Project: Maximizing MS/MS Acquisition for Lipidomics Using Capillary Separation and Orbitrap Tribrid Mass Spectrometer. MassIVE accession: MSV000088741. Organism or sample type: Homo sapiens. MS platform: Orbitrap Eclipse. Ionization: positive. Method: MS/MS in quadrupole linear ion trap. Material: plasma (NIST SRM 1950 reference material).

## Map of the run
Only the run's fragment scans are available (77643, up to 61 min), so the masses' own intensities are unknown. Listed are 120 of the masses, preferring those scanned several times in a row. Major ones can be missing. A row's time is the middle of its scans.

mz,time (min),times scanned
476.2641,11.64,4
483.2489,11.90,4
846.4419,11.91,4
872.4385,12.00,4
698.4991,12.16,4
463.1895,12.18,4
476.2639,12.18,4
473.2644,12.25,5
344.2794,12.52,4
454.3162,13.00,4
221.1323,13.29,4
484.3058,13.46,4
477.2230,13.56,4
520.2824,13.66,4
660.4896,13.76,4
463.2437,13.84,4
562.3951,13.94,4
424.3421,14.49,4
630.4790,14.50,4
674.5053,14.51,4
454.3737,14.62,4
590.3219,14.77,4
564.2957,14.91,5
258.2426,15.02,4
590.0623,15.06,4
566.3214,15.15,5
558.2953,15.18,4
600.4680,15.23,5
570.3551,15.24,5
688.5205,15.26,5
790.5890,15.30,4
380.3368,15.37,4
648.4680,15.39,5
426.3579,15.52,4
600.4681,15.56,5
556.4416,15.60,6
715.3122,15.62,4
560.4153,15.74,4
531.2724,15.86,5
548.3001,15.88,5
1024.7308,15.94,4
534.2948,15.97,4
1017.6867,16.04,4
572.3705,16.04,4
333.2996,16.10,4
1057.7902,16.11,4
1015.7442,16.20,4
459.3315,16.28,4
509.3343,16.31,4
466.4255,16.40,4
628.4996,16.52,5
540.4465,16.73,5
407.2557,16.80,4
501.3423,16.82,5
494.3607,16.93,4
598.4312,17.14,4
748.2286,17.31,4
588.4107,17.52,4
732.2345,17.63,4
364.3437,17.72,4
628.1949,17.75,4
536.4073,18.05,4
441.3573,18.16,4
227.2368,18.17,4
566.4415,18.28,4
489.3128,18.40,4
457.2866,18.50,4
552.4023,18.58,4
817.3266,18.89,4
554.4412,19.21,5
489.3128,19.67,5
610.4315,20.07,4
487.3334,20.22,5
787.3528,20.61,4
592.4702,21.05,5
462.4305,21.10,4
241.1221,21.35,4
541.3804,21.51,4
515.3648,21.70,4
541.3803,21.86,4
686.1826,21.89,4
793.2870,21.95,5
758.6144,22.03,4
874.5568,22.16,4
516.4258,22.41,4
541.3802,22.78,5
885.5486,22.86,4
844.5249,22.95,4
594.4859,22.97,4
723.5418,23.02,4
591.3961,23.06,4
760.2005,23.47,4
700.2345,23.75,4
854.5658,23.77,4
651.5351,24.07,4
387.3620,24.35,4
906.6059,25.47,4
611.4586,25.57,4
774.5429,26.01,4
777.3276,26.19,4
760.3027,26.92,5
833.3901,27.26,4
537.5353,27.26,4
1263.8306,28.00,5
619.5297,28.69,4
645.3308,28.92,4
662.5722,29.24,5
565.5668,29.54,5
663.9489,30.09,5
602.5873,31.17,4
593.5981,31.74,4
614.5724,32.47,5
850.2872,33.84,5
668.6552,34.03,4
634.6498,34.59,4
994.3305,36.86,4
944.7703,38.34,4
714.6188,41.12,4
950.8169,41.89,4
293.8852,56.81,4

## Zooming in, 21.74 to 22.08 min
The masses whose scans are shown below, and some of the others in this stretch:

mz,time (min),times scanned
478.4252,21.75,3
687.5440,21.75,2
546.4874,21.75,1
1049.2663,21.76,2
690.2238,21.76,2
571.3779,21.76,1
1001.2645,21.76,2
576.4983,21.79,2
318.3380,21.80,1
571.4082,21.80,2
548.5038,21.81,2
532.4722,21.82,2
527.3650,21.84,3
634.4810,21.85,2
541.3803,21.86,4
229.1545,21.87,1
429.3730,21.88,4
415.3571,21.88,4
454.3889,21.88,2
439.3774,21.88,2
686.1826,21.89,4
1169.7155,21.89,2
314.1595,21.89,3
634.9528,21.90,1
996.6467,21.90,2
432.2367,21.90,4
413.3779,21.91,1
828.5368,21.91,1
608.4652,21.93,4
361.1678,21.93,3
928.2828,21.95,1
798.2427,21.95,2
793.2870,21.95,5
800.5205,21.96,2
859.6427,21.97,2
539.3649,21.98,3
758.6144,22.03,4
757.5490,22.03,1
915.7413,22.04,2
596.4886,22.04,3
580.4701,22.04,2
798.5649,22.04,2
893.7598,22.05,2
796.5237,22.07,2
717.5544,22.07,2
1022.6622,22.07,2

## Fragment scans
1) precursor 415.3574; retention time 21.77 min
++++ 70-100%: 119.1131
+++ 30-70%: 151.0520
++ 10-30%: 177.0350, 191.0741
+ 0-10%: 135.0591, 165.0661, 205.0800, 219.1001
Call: Ion formula C28H47O2+; adduct and structure open. A better scan would help confirm this. Some main peaks are unassigned, so the spectrum may be mixed.

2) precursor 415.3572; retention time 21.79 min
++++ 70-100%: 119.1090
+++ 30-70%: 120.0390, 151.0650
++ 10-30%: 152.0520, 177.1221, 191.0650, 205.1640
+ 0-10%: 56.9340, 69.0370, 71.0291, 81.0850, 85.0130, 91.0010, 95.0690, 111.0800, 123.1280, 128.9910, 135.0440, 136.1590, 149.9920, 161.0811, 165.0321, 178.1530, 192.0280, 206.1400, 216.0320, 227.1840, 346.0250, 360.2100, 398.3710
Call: Ion formula C28H47O2+; adduct and structure open. A better scan would help confirm this. Some main peaks are unassigned, so the spectrum may be mixed.

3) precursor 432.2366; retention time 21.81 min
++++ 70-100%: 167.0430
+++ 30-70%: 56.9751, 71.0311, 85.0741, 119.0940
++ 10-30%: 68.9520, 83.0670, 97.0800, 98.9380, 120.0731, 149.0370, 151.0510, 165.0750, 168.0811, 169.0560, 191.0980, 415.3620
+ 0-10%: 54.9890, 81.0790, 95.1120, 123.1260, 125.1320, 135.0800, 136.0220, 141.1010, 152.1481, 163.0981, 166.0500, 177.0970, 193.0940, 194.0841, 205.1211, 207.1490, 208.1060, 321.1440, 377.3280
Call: No confident match or formula.

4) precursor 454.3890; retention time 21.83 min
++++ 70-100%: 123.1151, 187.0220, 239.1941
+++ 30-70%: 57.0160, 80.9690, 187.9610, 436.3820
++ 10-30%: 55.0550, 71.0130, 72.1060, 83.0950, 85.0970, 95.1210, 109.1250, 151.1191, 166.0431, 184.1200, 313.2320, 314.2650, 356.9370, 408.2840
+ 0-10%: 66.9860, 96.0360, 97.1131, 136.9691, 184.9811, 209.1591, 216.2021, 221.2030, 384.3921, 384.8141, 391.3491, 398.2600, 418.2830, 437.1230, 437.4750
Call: Tentative composition C27H52NO4+. Some main peaks are unassigned, so the spectrum may be mixed.

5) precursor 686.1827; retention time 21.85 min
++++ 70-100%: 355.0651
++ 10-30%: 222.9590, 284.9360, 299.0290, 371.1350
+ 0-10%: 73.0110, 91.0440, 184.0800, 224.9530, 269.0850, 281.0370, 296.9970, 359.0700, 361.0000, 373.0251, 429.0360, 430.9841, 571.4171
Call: Likely siloxane background ion. A better scan would help confirm this. Estimated probability 0.93.

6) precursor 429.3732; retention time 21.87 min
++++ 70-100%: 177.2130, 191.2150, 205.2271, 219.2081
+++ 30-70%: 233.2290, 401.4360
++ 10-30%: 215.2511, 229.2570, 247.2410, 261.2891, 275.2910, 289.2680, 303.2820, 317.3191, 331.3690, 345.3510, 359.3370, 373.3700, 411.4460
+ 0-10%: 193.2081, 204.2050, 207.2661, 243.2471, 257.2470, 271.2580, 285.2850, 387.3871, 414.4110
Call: Ion formula C29H49O2+; adduct and structure open. A better scan would help confirm this. Some main peaks are unassigned, so the spectrum may be mixed.

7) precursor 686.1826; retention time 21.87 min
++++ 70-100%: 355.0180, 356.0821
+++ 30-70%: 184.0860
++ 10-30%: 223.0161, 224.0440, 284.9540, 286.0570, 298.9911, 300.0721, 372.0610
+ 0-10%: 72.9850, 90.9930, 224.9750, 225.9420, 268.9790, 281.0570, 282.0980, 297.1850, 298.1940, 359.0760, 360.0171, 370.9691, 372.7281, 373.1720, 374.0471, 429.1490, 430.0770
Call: Likely siloxane background ion. A better scan would help confirm this. Estimated probability 0.93.

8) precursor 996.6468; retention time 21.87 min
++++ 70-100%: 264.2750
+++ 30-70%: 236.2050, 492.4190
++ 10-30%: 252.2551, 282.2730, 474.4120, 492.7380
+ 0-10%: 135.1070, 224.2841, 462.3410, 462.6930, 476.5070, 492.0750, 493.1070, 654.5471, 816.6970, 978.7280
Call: Tentative composition C50H94NO18+. Some main peaks are unassigned, so the spectrum may be mixed.

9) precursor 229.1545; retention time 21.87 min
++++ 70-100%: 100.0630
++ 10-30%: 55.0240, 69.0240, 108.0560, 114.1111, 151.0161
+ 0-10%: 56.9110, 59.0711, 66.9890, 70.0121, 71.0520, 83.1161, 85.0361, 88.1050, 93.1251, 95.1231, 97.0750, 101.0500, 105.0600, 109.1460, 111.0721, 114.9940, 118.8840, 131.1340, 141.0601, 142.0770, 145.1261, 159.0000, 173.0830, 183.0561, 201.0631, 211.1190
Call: Tentative composition C11H21N2O3+. A better scan would help confirm this. Estimated probability 0.79.
Fragment ions: 108.0560 = C7H8O+•

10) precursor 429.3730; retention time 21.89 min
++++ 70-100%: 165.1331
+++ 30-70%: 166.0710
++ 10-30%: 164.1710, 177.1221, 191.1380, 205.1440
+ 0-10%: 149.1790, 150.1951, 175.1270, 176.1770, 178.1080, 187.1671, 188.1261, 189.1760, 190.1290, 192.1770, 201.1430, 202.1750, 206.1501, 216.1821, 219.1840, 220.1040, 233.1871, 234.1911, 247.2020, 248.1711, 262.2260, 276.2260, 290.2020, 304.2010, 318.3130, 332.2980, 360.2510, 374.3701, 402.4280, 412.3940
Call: Ion formula C29H49O2+; adduct and structure open. A better scan would help confirm this. Some main peaks are unassigned, so the spectrum may be mixed.

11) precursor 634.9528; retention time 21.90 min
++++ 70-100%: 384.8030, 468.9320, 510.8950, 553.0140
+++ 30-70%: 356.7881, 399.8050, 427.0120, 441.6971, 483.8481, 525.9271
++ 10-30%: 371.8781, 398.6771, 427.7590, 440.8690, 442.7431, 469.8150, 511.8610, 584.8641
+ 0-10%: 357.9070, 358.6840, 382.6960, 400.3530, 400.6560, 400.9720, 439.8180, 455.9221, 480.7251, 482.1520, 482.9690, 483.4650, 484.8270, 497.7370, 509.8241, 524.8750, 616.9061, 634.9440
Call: Likely inorganic or metal-containing ion. Estimated probability 0.65.

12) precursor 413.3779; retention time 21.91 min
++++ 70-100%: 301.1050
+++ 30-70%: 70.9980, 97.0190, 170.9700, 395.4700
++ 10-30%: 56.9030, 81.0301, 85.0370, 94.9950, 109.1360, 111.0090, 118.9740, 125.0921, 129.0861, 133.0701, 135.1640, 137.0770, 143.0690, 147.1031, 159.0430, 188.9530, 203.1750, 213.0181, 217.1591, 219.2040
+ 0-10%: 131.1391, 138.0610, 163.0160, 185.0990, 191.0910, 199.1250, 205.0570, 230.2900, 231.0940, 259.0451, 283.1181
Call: Tentative composition C29H49O+.

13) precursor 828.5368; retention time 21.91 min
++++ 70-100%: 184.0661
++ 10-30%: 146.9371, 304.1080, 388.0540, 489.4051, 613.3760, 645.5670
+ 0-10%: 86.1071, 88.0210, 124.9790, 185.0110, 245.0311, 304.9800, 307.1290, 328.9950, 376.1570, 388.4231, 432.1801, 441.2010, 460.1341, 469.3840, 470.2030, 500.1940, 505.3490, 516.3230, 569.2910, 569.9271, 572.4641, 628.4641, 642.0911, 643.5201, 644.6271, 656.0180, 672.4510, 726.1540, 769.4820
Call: Ion formula C42H80NNaO11P+; adduct and structure open. This ion alone may not settle the call.

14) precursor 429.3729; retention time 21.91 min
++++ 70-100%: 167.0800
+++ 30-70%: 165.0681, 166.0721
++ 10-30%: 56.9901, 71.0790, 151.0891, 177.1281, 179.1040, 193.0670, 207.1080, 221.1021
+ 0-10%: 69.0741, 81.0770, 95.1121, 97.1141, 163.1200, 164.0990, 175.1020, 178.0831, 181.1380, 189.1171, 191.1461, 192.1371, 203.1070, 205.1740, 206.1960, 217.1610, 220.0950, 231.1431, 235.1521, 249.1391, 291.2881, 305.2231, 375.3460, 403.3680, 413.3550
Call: Ion formula C29H49O2+; adduct and structure open. A better scan would help confirm this. Some main peaks are unassigned, so the spectrum may be mixed.

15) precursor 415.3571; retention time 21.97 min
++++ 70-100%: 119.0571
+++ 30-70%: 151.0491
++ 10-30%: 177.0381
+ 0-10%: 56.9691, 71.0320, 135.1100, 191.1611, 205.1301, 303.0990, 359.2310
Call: Ion formula C28H47O2+; adduct and structure open. A better scan would help confirm this. Some main peaks are unassigned, so the spectrum may be mixed.

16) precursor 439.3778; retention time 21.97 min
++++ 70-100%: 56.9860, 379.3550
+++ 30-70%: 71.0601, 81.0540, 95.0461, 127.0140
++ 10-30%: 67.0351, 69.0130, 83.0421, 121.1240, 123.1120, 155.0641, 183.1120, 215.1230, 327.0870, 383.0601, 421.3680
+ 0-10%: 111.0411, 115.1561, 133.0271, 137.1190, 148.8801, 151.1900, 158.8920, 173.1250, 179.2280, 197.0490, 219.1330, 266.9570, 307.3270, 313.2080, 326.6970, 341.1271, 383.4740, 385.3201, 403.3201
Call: Mass differences fit C2H4O2 to 379.3550.

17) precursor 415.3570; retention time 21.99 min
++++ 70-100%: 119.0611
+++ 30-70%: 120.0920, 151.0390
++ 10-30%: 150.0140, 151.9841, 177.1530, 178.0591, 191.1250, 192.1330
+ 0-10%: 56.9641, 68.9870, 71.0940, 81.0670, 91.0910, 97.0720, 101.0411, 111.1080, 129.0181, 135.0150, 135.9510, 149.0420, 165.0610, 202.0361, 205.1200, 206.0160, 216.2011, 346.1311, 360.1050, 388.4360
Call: Ion formula C28H47O2+; adduct and structure open. A better scan would help confirm this. Some main peaks are unassigned, so the spectrum may be mixed.

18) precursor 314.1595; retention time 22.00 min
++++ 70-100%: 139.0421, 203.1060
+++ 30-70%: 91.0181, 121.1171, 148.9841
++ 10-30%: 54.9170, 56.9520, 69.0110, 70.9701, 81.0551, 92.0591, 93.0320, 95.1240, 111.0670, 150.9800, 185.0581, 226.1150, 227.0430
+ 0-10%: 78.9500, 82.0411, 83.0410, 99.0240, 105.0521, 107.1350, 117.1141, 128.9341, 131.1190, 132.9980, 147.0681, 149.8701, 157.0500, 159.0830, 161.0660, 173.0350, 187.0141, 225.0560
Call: Tentative composition C15H24NO6+.

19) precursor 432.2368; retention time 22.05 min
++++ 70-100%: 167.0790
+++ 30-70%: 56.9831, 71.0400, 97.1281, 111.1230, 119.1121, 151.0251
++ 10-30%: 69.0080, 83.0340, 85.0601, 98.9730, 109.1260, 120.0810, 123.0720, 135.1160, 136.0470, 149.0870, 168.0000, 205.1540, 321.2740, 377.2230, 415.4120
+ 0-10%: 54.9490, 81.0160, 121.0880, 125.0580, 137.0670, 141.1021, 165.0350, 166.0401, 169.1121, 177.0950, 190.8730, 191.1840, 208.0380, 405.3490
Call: Unknown.

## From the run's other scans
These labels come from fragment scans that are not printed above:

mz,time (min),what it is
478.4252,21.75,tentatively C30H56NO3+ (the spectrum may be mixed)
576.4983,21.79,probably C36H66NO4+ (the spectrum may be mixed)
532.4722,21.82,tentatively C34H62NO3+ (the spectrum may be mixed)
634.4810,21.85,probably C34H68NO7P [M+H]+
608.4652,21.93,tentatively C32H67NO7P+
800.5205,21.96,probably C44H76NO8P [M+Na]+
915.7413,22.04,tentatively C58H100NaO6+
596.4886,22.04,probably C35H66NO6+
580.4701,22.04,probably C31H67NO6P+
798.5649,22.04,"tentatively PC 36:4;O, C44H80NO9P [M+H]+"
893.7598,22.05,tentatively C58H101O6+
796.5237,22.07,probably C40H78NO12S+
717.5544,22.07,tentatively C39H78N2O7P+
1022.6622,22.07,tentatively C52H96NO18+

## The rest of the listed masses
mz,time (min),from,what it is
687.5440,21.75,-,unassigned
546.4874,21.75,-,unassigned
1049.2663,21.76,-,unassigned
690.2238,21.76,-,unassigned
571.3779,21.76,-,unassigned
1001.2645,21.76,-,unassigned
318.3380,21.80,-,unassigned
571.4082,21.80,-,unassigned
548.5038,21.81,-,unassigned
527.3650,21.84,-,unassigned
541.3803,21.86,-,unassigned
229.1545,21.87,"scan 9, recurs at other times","tentatively C11H21N2O3+ (perhaps background, or a peak's tail)"
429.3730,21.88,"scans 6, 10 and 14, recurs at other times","probably C29H49O2+ (the spectrum may be mixed) (perhaps background, or a peak's tail)"
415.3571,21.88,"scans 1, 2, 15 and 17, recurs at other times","probably C28H47O2+ (the spectrum may be mixed) (perhaps background, or a peak's tail)"
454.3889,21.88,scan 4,tentatively C27H52NO4+ (the spectrum may be mixed)
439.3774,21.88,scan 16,unassigned
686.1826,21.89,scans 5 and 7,probably a siloxane background ion
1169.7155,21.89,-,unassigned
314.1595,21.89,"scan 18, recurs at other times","tentatively C15H24NO6+ (perhaps background, or a peak's tail)"
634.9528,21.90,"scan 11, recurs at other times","probably an inorganic or metal-containing ion (perhaps background, or a peak's tail)"
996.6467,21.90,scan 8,tentatively C50H94NO18+ (the spectrum may be mixed)
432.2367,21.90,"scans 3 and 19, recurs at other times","unassigned (perhaps background, or a peak's tail)"
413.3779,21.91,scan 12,tentatively C29H49O+
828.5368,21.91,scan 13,probably C42H80NNaO11P+
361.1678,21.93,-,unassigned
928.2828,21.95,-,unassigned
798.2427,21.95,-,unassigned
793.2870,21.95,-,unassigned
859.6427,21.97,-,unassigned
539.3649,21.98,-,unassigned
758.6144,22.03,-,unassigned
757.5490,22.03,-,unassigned